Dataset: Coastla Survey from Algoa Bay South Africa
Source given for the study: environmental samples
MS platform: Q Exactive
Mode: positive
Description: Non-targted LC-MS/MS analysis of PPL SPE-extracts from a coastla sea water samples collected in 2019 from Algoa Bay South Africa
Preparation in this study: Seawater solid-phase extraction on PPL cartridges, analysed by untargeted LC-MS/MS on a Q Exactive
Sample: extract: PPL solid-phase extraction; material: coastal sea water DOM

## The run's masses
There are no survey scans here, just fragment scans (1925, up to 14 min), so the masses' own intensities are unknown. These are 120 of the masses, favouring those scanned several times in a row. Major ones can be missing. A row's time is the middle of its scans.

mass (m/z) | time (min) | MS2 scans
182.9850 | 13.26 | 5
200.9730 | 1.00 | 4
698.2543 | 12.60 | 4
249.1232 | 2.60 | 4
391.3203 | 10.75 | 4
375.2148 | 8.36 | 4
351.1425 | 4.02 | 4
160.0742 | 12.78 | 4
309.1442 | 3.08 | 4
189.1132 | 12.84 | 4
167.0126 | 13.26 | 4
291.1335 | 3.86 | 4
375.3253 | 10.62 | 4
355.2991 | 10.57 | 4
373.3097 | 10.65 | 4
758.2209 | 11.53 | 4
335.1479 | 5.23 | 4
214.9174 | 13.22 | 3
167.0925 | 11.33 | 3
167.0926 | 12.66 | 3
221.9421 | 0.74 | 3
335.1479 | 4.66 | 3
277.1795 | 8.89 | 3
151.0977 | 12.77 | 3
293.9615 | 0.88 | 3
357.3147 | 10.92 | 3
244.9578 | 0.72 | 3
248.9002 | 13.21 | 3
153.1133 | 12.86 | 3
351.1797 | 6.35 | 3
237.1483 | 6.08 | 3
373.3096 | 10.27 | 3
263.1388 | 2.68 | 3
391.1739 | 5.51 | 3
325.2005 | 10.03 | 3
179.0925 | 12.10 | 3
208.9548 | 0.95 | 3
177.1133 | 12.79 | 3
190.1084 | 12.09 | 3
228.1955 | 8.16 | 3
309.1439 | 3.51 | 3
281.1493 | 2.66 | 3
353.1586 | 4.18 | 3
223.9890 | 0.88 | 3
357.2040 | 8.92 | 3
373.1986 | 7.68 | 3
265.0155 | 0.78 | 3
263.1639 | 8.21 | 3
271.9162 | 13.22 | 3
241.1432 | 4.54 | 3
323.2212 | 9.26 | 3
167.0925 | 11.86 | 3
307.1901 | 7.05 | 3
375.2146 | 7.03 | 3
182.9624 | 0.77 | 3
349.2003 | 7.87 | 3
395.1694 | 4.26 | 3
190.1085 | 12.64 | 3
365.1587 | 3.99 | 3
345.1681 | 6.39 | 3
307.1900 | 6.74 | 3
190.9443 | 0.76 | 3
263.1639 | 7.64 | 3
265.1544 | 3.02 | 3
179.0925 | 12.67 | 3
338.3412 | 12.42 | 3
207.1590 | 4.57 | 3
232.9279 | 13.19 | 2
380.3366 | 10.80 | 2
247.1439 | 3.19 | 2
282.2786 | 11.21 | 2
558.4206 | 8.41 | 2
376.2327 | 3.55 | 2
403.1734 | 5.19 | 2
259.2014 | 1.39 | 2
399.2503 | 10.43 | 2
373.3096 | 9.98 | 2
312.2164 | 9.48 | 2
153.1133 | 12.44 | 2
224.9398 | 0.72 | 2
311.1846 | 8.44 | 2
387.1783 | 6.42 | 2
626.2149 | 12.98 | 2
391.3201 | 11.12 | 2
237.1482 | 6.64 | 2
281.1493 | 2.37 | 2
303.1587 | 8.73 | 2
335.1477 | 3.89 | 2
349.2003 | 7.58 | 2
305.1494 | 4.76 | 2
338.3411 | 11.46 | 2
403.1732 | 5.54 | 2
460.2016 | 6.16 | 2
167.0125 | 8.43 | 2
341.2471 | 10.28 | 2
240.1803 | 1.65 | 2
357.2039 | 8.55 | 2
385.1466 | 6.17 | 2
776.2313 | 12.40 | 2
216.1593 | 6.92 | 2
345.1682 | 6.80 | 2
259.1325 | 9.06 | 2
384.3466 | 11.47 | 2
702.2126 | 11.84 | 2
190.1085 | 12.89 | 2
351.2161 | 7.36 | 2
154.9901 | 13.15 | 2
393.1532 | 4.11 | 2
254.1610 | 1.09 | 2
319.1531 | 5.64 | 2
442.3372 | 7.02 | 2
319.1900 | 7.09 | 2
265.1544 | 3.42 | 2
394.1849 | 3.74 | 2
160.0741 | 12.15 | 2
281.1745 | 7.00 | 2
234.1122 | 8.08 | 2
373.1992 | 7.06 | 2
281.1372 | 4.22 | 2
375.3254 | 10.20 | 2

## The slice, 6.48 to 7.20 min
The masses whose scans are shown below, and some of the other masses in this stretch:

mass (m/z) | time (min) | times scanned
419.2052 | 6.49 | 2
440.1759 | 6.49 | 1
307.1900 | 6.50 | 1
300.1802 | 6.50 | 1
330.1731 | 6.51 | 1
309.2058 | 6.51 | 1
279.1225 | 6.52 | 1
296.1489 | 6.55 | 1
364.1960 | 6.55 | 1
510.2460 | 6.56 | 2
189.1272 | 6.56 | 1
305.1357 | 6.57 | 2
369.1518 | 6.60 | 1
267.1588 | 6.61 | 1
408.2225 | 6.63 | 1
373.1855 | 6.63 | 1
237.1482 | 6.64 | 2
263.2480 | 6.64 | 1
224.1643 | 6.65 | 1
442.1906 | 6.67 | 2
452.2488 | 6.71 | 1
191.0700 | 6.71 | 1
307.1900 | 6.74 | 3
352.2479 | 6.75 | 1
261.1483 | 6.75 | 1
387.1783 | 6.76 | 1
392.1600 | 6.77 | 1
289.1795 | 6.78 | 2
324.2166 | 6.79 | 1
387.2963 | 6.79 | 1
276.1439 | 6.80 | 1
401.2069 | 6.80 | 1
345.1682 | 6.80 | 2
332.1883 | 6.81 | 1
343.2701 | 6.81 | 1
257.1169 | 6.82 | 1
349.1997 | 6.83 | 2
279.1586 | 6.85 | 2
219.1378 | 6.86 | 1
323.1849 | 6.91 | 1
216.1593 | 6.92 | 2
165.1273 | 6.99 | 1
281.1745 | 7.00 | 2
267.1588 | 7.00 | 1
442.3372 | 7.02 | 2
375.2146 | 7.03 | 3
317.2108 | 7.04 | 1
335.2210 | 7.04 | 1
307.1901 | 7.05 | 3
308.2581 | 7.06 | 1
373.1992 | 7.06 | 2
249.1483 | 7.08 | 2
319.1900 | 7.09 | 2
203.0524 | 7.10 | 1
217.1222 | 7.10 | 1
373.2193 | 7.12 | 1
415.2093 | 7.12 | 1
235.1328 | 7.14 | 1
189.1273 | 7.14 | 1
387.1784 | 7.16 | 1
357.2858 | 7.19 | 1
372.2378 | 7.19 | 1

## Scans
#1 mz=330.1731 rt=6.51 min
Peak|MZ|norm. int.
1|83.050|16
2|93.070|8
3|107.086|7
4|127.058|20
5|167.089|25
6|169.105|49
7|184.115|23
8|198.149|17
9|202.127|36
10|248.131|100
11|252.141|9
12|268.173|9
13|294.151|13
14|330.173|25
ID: Ion C16H28NO4S+, likely [M+H]+ of C16H27NO4S; structure open. Estimated probability 0.89.
Peak assignments: m/z 83.050 C5H7O+ | m/z 93.070 C7H9+ | m/z 107.086 C8H11+ | m/z 127.058 C7H11S+ | m/z 167.089 C10H15S+ | m/z 169.105 C10H17S+ | m/z 184.115 C10H18NS+ | m/z 198.149 C11H20NO2+ | m/z 202.127 C10H20NOS+ | m/z 248.131 C11H22NO3S+ loss of C5H6O | m/z 268.173 C15H26NOS+ loss of CH2O3 | m/z 330.173 precursor

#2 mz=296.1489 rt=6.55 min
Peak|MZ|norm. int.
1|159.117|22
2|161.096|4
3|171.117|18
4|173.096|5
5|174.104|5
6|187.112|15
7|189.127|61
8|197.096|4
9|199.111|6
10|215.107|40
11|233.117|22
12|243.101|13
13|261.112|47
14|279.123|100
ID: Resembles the [M+NH4]+ spectrum of Ambrosic acid (C=C(C(=O)O)C1CC2(C)C(=O)CCC23OC1CC3C, m/z 282.1700); the precursor differs by +O -H2. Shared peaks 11, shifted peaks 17. Formula C15H18O5, [M+NH4]+. The link is tentative.
Peak assignments: m/z 161.096 C11H13O+ | m/z 173.096 C12H13O+ | m/z 187.112 C13H15O+ | m/z 197.096 C14H13O+ | m/z 215.107 C14H15O2+ | m/z 233.117 C14H17O3+ loss of CH5NO2 | m/z 243.101 C15H15O3+ loss of 2 H2O + NH3 | m/z 261.112 C15H17O4+ loss of H2O + NH3 | m/z 279.123 C15H19O5+ loss of NH3

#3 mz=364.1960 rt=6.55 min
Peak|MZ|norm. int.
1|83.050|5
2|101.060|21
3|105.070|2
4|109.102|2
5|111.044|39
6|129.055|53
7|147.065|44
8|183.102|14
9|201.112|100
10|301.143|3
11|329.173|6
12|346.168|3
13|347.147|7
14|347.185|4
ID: Ion C16H30NO8+, likely [M+NH4]+ of C16H26O8; structure open. Estimated probability 0.98. Class: Carboxylic acids and derivatives.
Peak assignments: m/z 83.050 C5H7O+ | m/z 101.060 C5H9O2+ | m/z 111.044 C6H7O2+ | m/z 129.055 C6H9O3+ | m/z 147.065 C6H11O4+ | m/z 183.102 C10H15O3+ | m/z 201.112 C10H17O4+
Ranked candidates for C16H26O8 [M+NH4]+: 6-[4-(5-carboxypentanoyloxy)butoxy]-6-oxohexanoic acid, O=C(O)CCCCC(=O)OCCCCOC(=O)CCCCC(=O)O (37%) | 6-[3-(5-carboxypentanoyloxy)butoxy]-6-oxohexanoic acid, CC(CCOC(=O)CCCCC(=O)O)OC(=O)CCCCC(=O)O (10%) | other (53%)

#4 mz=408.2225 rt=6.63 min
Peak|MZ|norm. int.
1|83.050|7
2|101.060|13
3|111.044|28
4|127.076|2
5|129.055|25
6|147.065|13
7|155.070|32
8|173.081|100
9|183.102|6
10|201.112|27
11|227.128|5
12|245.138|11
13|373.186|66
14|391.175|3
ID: Ion C18H34NO9+, likely [M+NH4]+ of C18H30O9; structure open. Estimated probability 1.00.
Peak assignments: m/z 83.050 C5H7O+ | m/z 101.060 C5H9O2+ | m/z 111.044 C6H7O2+ | m/z 129.055 C6H9O3+ | m/z 147.065 C6H11O4+ | m/z 155.070 C8H11O3+ | m/z 173.081 C8H13O4+ | m/z 183.102 C10H15O3+ | m/z 201.112 C10H17O4+ | m/z 227.128 C12H19O4+ | m/z 245.138 C12H21O5+ | m/z 373.186 C18H29O8+ loss of H2O + NH3
Ranked candidates for C18H30O9 [M+NH4]+: O=C(O)CCCCC(=O)OCCCCOC(=O)CCCCC(=O)OCCO (in silico) (13%) | other (87%)

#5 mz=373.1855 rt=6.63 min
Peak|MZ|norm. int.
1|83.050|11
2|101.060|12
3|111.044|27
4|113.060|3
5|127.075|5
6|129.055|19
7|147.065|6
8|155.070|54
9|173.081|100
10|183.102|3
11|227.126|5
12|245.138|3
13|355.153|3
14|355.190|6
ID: Appears at about the same time as scan 4, and together they fit one molecule, C18H30O9, as [M+NH4]+ there and [M+H-H2O]+ here. The ion is then C18H29O8+.
Peak assignments: m/z 83.050 C5H7O+ | m/z 101.060 C5H9O2+ | m/z 111.044 C6H7O2+ | m/z 127.075 C7H11O2+ | m/z 129.055 C6H9O3+ | m/z 147.065 C6H11O4+ | m/z 155.070 C8H11O3+ | m/z 173.081 C8H13O4+
Ranked candidates for C18H28O8 [M+H]+: O=C1CCCCC(=O)OCCOC(=O)CCCCC(=O)OCCCCO1 (in silico) (12%) | O=C1CCCCC(=O)OCCCCOC(=O)CCC(=O)OCCCCO1 (in silico) (3%) | other (85%)

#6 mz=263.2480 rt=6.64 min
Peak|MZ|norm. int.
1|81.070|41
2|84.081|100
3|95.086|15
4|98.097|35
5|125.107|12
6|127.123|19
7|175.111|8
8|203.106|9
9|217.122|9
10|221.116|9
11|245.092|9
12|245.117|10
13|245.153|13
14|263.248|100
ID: The ion is C17H31N2+. Estimated probability 0.99.
Peak assignments: m/z 81.070 C6H9+ | m/z 84.081 C5H10N+ | m/z 95.086 C7H11+ | m/z 98.097 C6H12N+ | m/z 125.107 C7H13N2+ | m/z 127.123 C7H15N2+ | m/z 263.248 precursor

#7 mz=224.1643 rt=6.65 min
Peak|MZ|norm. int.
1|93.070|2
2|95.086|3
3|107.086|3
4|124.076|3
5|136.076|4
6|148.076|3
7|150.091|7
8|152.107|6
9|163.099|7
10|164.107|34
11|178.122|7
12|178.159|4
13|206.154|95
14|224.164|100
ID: Ion C13H22NO2+, likely [M+H]+ of C13H21NO2; structure open. Estimated probability 0.84.
Peak assignments: m/z 136.076 C8H10NO+ loss of C5H12O | m/z 150.091 C9H12NO+ loss of C4H10O | m/z 152.107 C9H14NO+ loss of C4H8O | m/z 164.107 C10H14NO+ loss of C3H8O | m/z 206.154 C13H20NO+ loss of H2O | m/z 224.164 precursor

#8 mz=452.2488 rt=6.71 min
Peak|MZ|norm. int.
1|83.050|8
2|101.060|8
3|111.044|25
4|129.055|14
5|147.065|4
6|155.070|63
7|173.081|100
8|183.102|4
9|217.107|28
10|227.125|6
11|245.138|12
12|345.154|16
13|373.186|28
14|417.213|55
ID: Ion C20H38NO10+, likely [M+NH4]+ of C20H34O10; structure open. Estimated probability 0.97.
Peak assignments: m/z 83.050 C5H7O+ | m/z 101.060 C5H9O2+ | m/z 111.044 C6H7O2+ | m/z 129.055 C6H9O3+ | m/z 155.070 C8H11O3+ | m/z 173.081 C8H13O4+ | m/z 183.102 C10H15O3+ | m/z 217.107 C10H17O5+ | m/z 245.138 C12H21O5+ | m/z 373.186 C18H29O8+ | m/z 417.213 C20H33O9+ loss of H2O + NH3

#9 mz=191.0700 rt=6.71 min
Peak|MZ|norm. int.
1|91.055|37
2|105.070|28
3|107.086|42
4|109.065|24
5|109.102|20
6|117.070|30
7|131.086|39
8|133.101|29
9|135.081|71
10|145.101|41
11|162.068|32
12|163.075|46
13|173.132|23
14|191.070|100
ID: The ion is C11H11O3+. Estimated probability 1.00.
Peak assignments: m/z 91.055 C7H7+ | m/z 105.070 C8H9+ loss of C3H2O3 | m/z 107.086 C8H11+ loss of C3O3 | m/z 109.065 C7H9O+ loss of C4H2O2 | m/z 117.070 C9H9+ loss of C2H2O3 | m/z 162.068 C10H10O2+• | m/z 163.075 C10H11O2+ loss of CO | m/z 191.070 precursor

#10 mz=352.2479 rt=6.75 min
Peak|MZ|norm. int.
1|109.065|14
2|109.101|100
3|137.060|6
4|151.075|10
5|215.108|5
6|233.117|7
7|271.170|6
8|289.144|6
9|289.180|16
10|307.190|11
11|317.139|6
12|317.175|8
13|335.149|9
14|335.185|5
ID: Ion C20H34NO4+, likely [M+NH4]+ of C20H30O4; structure open. Estimated probability 0.94.
Peak assignments: m/z 109.065 C7H9O+ | m/z 109.101 C8H13+ | m/z 137.060 C8H9O2+ | m/z 151.075 C9H11O2+ | m/z 271.170 C18H23O2+ | m/z 289.180 C18H25O3+ | m/z 307.190 C18H27O4+ loss of C2H7N

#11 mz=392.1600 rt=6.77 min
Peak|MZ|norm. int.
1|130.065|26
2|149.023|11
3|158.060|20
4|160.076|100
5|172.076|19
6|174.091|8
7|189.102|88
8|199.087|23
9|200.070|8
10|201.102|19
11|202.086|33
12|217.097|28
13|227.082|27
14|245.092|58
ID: Ion C22H22N3O4+, likely [M+H]+ of C22H21N3O4; structure open. Estimated probability 0.97.
Peak assignments: m/z 130.065 C9H8N+ | m/z 149.023 C8H5O3+ | m/z 158.060 C10H8NO+ | m/z 160.076 C10H10NO+ | m/z 172.076 C11H10NO+ | m/z 174.091 C11H12NO+ | m/z 189.102 C11H13N2O+ | m/z 199.087 C12H11N2O+ | m/z 201.102 C12H13N2O+ | m/z 202.086 C12H12NO2+ | m/z 217.097 C12H13N2O2+ | m/z 227.082 C13H11N2O2+ | m/z 245.092 C13H13N2O3+
Ranked candidates for C22H21N3O4 [M+H]+: N#CCCOc1ccc(C2OC(c3c[nH]c4ccccc34)C(=O)NC2CO)cc1 (23%) | N#CCCOc1ccc(C(O)C2COC(c3c[nH]c4ccccc34)C(=O)N2)cc1 (13%) | other (64%)

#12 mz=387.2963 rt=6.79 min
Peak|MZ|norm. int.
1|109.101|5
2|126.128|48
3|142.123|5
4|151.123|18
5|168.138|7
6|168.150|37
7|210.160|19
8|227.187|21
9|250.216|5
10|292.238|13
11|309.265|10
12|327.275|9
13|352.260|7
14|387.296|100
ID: Formula C19H38N4O4 ([M+H]+), rings plus double bonds: 3. No structure assigned.
Peak assignments: m/z 109.101 C8H13+ | m/z 126.128 C8H16N+ | m/z 142.123 C8H16NO+ | m/z 151.123 C9H15N2+ | m/z 168.138 C10H18NO+ | m/z 168.150 C9H18N3+ | m/z 210.160 C11H20N3O+ | m/z 227.187 C11H23N4O+ | m/z 250.216 C14H26N4+• | m/z 292.238 C17H30N3O+ | m/z 309.265 C17H33N4O+ loss of C2H6O3 | m/z 352.260 C19H34N3O3+ loss of H2O + NH3 | m/z 387.296 precursor

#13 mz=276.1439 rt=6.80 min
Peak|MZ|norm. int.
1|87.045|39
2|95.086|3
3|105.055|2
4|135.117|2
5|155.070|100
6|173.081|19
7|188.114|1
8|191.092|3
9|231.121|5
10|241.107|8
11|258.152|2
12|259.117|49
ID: The ion is C12H22NO6+. Estimated probability 1.00.
Peak assignments: m/z 87.045 C4H7O2+ | m/z 155.070 C8H11O3+ | m/z 173.081 C8H13O4+ | m/z 241.107 C12H17O5+ loss of H2O + NH3 | m/z 259.117 C12H19O6+ loss of NH3

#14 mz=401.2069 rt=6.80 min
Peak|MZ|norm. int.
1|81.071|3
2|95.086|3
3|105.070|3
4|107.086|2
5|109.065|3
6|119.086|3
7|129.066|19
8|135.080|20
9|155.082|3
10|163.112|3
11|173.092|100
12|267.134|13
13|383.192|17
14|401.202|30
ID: Ion C22H29N2O5+, likely [M+H]+ of C22H28N2O5; structure open. Estimated probability 0.96.
Peak assignments: m/z 129.066 C5H9N2O2+ | m/z 173.092 C7H13N2O3+ | m/z 267.134 C13H19N2O4+

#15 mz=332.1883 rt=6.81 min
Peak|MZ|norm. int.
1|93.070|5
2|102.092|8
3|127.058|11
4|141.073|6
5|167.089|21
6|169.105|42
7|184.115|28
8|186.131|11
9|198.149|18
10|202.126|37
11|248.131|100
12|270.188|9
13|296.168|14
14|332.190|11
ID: Ion C16H30NO4S+, likely [M+H]+ of C16H29NO4S; structure open. Estimated probability 0.90.
Peak assignments: m/z 93.070 C7H9+ | m/z 102.092 C5H12NO+ | m/z 127.058 C7H11S+ | m/z 141.073 C8H13S+ | m/z 167.089 C10H15S+ | m/z 169.105 C10H17S+ | m/z 184.115 C10H18NS+ | m/z 186.131 C10H20NS+ | m/z 198.149 C11H20NO2+ | m/z 202.126 C10H20NOS+ | m/z 248.131 C11H22NO3S+ loss of C5H8O | m/z 270.188 C15H28NOS+ loss of CH2O3 | m/z 296.168 C16H26NO2S+ loss of 2 H2O | m/z 332.190 precursor

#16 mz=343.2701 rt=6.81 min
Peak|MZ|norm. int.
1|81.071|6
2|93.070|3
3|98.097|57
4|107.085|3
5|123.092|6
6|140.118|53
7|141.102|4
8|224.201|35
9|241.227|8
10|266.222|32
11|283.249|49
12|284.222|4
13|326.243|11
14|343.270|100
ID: Ion C17H35N4O3+, likely [M+H]+ of C17H34N4O3; structure open. Estimated probability 0.82.
Peak assignments: m/z 81.071 C6H9+ | m/z 93.070 C7H9+ | m/z 98.097 C6H12N+ | m/z 107.085 C8H11+ | m/z 123.092 C7H11N2+ | m/z 140.118 C7H14N3+ | m/z 141.102 C7H13N2O+ | m/z 224.201 C14H26NO+ | m/z 241.227 C14H29N2O+ | m/z 266.222 C15H28N3O+ loss of C2H7NO2 | m/z 283.249 C15H31N4O+ loss of C2H4O2 | m/z 284.222 C16H30NO3+ loss of CH5N3 | m/z 343.270 precursor

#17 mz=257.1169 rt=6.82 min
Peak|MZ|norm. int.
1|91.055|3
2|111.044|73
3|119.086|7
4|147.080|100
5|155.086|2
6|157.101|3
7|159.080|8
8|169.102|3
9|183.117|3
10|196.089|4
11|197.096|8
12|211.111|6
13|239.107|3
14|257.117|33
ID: The ion is C16H17O3+. Estimated probability 0.99.
Peak assignments: m/z 111.044 C6H7O2+ | m/z 119.086 C9H11+ | m/z 147.080 C10H11O+ | m/z 159.080 C11H11O+ loss of C5H6O2 | m/z 197.096 C14H13O+ loss of C2H4O2 | m/z 211.111 C15H15O+ loss of CH2O2 | m/z 257.117 precursor

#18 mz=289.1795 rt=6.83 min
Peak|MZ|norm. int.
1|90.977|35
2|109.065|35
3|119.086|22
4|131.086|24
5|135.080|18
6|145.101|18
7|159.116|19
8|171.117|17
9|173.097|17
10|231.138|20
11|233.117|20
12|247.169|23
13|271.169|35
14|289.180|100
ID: The ion is C18H25O3+. Estimated probability 1.00.
Peak assignments: m/z 109.065 C7H9O+ | m/z 119.086 C9H11+ | m/z 131.086 C10H11+ | m/z 171.117 C13H15+ | m/z 173.097 C12H13O+ | m/z 231.138 C15H19O2+ loss of C3H6O | m/z 233.117 C14H17O3+ loss of C4H8 | m/z 247.169 C16H23O2+ loss of C2H2O | m/z 271.169 C18H23O2+ loss of H2O | m/z 289.180 precursor

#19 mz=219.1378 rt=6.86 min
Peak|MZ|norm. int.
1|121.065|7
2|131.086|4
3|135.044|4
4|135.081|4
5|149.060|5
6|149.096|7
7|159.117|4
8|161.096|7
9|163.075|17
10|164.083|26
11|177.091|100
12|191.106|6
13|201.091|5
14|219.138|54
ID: The ion is C14H19O2+. Estimated probability 0.99.
Peak assignments: m/z 121.065 C8H9O+ loss of C6H10O | m/z 131.086 C10H11+ loss of C4H8O2 | m/z 135.044 C8H7O2+ loss of C6H12 | m/z 149.060 C9H9O2+ loss of C5H10 | m/z 149.096 C10H13O+ loss of C4H6O | m/z 161.096 C11H13O+ loss of C3H6O | m/z 163.075 C10H11O2+ loss of C4H8 | m/z 164.083 C10H12O2+• | m/z 177.091 C11H13O2+ loss of C3H6 | m/z 191.106 C12H15O2+ loss of C2H4 | m/z 219.138 precursor

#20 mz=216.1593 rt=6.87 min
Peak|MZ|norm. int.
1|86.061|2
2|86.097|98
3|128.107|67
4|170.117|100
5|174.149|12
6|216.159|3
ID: Ethyl 3-(N-butylacetamido)propionate, CCCCN(CCC(=O)OCC)C(C)=O; C11H21NO3, [M+H]+. No standard was run. Estimated probability 0.96.
Peak assignments: m/z 86.097 C5H12N+ | m/z 128.107 C7H14NO+ (*CN(CCCC)C(C)=O) | m/z 170.117 C9H16NO2+ loss of C2H6O | m/z 174.149 C9H20NO2+ loss of C2H2O | m/z 216.159 precursor
Ranked candidates for C11H21NO3 [M+H]+: Ethyl 3-(N-butylacetamido)propionate, CCCCN(CCC(=O)OCC)C(C)=O (96%) | other (4%)

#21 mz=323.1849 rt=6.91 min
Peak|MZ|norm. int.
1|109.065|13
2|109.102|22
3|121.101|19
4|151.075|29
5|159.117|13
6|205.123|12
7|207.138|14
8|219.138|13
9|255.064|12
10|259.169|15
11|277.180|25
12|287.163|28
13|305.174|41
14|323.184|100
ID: The ion is C18H27O5+. Estimated probability 0.97.
Peak assignments: m/z 109.065 C7H9O+ | m/z 109.102 C8H13+ | m/z 151.075 C9H11O2+ | m/z 205.123 C13H17O2+ | m/z 207.138 C13H19O2+ | m/z 219.138 C14H19O2+ | m/z 259.169 C17H23O2+ loss of CH2O2 + H2O | m/z 277.180 C17H25O3+ loss of CH2O2 | m/z 305.174 C18H25O4+ loss of H2O | m/z 323.184 precursor
Ranked candidates for C18H26O5 [M+H]+: CC=CCC1C(=O)OC2OC3(C)CCC4C(C)CCC1C24OO3 (21%) | C=C1COC2OC3OC4(C)CCC5C(C)CCC(C12C)C35OO4 (7%) | C=CCC1(C)C(=O)OC2OC3(C)CCC4C(C)CCC1C24OO3 (4%) | other (68%)

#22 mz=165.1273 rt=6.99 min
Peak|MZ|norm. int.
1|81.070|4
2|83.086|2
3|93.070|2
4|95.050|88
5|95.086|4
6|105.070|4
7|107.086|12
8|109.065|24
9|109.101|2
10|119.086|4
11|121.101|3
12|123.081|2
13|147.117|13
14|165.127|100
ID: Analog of Cashmeran (CC1C(C)(C)C2=C(C(=O)CCC2)C1(C)C); mass difference -42.0470, -C3H6. 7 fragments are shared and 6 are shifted. Formula C11H16O, [M+H]+.
Peak assignments: m/z 81.070 C6H9+ loss of C5H8O | m/z 93.070 C7H9+ loss of C4H8O | m/z 95.050 C6H7O+ loss of C5H10 | m/z 95.086 C7H11+ loss of C4H6O | m/z 105.070 C8H9+ loss of C3H8O | m/z 107.086 C8H11+ loss of C3H6O | m/z 109.065 C7H9O+ loss of C4H8 | m/z 109.101 C8H13+ loss of C3H4O | m/z 119.086 C9H11+ loss of C2H6O | m/z 123.081 C8H11O+ loss of C3H6 | m/z 147.117 C11H15+ loss of H2O | m/z 165.127 precursor

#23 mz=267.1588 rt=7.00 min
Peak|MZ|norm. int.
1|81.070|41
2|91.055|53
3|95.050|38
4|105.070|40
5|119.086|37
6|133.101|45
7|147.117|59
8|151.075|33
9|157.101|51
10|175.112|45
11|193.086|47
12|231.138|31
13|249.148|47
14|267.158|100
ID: The ion is C15H23O4+. Estimated probability 1.00.
Peak assignments: m/z 81.070 C6H9+ | m/z 91.055 C7H7+ | m/z 95.050 C6H7O+ | m/z 105.070 C8H9+ | m/z 119.086 C9H11+ | m/z 147.117 C11H15+ | m/z 151.075 C9H11O2+ | m/z 157.101 C12H13+ | m/z 175.112 C12H15O+ loss of C3H8O3 | m/z 193.086 C11H13O3+ loss of C4H10O | m/z 231.138 C15H19O2+ loss of 2 H2O | m/z 267.158 precursor

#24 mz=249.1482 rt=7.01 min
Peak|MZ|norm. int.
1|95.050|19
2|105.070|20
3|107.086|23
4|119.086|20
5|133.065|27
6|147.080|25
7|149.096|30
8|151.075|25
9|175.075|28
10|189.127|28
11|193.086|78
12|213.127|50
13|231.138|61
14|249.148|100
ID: The ion is C15H21O3+. Estimated probability 1.00.
Peak assignments: m/z 95.050 C6H7O+ | m/z 105.070 C8H9+ | m/z 107.086 C8H11+ | m/z 119.086 C9H11+ | m/z 133.065 C9H9O+ | m/z 147.080 C10H11O+ | m/z 149.096 C10H13O+ | m/z 151.075 C9H11O2+ loss of C6H10O | m/z 175.075 C11H11O2+ loss of C4H10O | m/z 189.127 C13H17O+ loss of C2H4O2 | m/z 193.086 C11H13O3+ loss of C4H8 | m/z 213.127 C15H17O+ loss of 2 H2O | m/z 231.138 C15H19O2+ loss of H2O | m/z 249.148 precursor

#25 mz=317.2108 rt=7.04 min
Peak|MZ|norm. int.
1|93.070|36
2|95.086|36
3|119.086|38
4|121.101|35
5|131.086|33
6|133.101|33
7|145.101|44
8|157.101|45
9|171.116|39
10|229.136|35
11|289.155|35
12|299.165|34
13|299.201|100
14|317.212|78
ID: The ion is C20H29O3+. Estimated probability 1.00.
Peak assignments: m/z 93.070 C7H9+ | m/z 95.086 C7H11+ | m/z 119.086 C9H11+ | m/z 131.086 C10H11+ | m/z 157.101 C12H13+ | m/z 171.116 C13H15+ | m/z 299.201 C20H27O2+ loss of H2O | m/z 317.212 precursor

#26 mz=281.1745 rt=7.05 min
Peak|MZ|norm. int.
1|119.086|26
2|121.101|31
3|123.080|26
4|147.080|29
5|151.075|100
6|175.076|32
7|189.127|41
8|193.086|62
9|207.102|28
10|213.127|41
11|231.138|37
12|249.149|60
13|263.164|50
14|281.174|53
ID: The ion is C16H25O4+. Estimated probability 1.00.
Peak assignments: m/z 119.086 C9H11+ | m/z 123.080 C8H11O+ | m/z 147.080 C10H11O+ | m/z 151.075 C9H11O2+ | m/z 189.127 C13H17O+ loss of C3H8O3 | m/z 193.086 C11H13O3+ loss of C5H12O | m/z 207.102 C12H15O3+ loss of C4H10O | m/z 213.127 C15H17O+ | m/z 231.138 C15H19O2+ | m/z 249.149 C15H21O3+ loss of CH4O | m/z 263.164 C16H23O3+ loss of H2O | m/z 281.174 precursor

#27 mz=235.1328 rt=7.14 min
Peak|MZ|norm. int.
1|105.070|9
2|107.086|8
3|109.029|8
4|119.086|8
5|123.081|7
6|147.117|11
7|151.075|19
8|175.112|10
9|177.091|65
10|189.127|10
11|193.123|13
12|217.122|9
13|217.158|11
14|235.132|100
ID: Ion C14H19O3+, likely [M+H]+ of C14H18O3; structure open. Estimated probability 0.74.
Peak assignments: m/z 105.070 C8H9+ | m/z 107.086 C8H11+ | m/z 109.029 C6H5O2+ | m/z 119.086 C9H11+ | m/z 123.081 C8H11O+ | m/z 147.117 C11H15+ loss of C3H4O3 | m/z 151.075 C9H11O2+ loss of C5H8O | m/z 175.112 C12H15O+ loss of C2H4O2 | m/z 177.091 C11H13O2+ loss of C3H6O | m/z 189.127 C13H17O+ loss of CH2O2 | m/z 193.123 C12H17O2+ loss of C2H2O | m/z 217.122 C14H17O2+ loss of H2O | m/z 235.132 precursor

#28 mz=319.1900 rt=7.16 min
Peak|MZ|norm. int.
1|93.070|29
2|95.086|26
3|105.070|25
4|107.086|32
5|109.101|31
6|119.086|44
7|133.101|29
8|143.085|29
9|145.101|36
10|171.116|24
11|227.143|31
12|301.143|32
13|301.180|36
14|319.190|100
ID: The ion is C19H27O4+. Estimated probability 0.99.
Peak assignments: m/z 93.070 C7H9+ | m/z 95.086 C7H11+ | m/z 105.070 C8H9+ | m/z 107.086 C8H11+ | m/z 109.101 C8H13+ | m/z 119.086 C9H11+ | m/z 143.085 C11H11+ | m/z 171.116 C13H15+ | m/z 227.143 C16H19O+ loss of C3H8O3 | m/z 301.180 C19H25O3+ loss of H2O | m/z 319.190 precursor

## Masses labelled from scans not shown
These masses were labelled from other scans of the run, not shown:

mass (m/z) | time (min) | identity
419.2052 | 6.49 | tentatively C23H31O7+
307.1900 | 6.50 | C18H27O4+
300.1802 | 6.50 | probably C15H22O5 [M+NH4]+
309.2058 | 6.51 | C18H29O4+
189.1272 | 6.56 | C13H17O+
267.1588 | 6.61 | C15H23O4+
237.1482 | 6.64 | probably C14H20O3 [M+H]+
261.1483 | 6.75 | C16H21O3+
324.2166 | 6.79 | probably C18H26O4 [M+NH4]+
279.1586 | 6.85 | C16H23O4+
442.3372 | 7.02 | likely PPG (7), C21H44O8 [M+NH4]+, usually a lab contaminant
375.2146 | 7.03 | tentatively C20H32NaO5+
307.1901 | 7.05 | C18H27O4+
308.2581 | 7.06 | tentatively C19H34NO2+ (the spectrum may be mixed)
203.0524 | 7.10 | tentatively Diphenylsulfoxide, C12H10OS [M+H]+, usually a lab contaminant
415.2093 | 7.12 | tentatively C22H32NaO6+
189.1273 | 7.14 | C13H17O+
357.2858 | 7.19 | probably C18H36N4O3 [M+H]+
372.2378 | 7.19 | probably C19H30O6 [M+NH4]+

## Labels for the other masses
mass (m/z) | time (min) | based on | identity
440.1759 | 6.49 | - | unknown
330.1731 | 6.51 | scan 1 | probably C16H27NO4S [M+H]+
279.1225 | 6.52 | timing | probably [M+H]+ of the molecule that gives 296.1489 (C15H18O5)
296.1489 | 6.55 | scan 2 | probably C15H18O5 [M+NH4]+
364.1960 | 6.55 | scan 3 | probably C16H26O8 [M+NH4]+
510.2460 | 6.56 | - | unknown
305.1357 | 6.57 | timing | probably [M+Na]+ of the molecule that gives 300.1802 (C15H22O5)
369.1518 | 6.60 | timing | probably [M+Na]+ of the molecule that gives 364.1960 (C16H26O8)
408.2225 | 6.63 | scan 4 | probably C18H30O9 [M+NH4]+
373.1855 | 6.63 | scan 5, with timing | probably [M+H-H2O]+ of the molecule that gives 408.2225 (C18H30O9)
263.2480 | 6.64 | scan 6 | C17H31N2+
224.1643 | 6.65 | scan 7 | probably C13H21NO2 [M+H]+
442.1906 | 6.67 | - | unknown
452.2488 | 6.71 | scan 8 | probably C20H34O10 [M+NH4]+
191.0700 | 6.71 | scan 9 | C11H11O3+
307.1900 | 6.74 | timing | probably [M+H]+ of the molecule that gives 324.2166 (C18H26O4)
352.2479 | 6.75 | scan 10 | probably C20H30O4 [M+NH4]+
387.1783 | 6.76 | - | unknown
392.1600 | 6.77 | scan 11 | probably C22H21N3O4 [M+H]+
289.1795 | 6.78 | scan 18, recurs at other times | C18H25O3+ (perhaps background, or a peak's tail)
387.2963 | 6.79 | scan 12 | probably C19H38N4O4 [M+H]+
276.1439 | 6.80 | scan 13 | C12H22NO6+
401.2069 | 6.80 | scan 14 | probably C22H28N2O5 [M+H]+
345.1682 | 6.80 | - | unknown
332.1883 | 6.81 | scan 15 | probably C16H29NO4S [M+H]+
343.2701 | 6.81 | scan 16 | probably C17H34N4O3 [M+H]+
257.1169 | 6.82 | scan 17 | C16H17O3+
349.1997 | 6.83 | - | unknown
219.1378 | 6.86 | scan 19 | C14H19O2+
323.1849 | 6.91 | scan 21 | C18H27O5+
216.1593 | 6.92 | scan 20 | Ethyl 3-(N-butylacetamido)propionate, C11H21NO3 [M+H]+
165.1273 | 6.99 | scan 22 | probably C11H16O [M+H]+
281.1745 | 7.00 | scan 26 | C16H25O4+
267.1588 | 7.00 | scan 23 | C15H23O4+
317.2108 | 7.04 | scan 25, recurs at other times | C20H29O3+ (perhaps background, or a peak's tail)
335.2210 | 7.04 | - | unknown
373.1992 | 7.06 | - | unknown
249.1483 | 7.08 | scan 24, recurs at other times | C15H21O3+ (perhaps background, or a peak's tail)
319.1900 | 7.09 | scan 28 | C19H27O4+
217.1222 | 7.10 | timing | probably [M+H-H2O]+ of the molecule that gives 235.1328 (C14H18O3)
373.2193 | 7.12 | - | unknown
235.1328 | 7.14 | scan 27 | probably C14H18O3 [M+H]+
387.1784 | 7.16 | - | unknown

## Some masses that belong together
- At 6.50 min, 2 masses probably come from one molecule, C15H22O5: 300.1802 [M+NH4]+ and 305.1357 [M+Na]+.
- At 6.55 min, 2 masses probably come from one molecule, C15H18O5: 296.1489 [M+NH4]+ and 279.1225 [M+H]+.
- At 6.55 min, 2 masses probably come from one molecule, C16H26O8: 364.1960 [M+NH4]+ and 369.1518 [M+Na]+.
- At 6.63 min, 2 masses probably come from one molecule, C18H30O9: 408.2225 [M+NH4]+ and 373.1855 [M+H-H2O]+.
- At 6.79 min, 2 masses probably come from one molecule, C18H26O4: 324.2166 [M+NH4]+ and 307.1900 [M+H]+.
- At 7.14 min, 2 masses probably come from one molecule, C14H18O3: 235.1328 [M+H]+ and 217.1222 [M+H-H2O]+.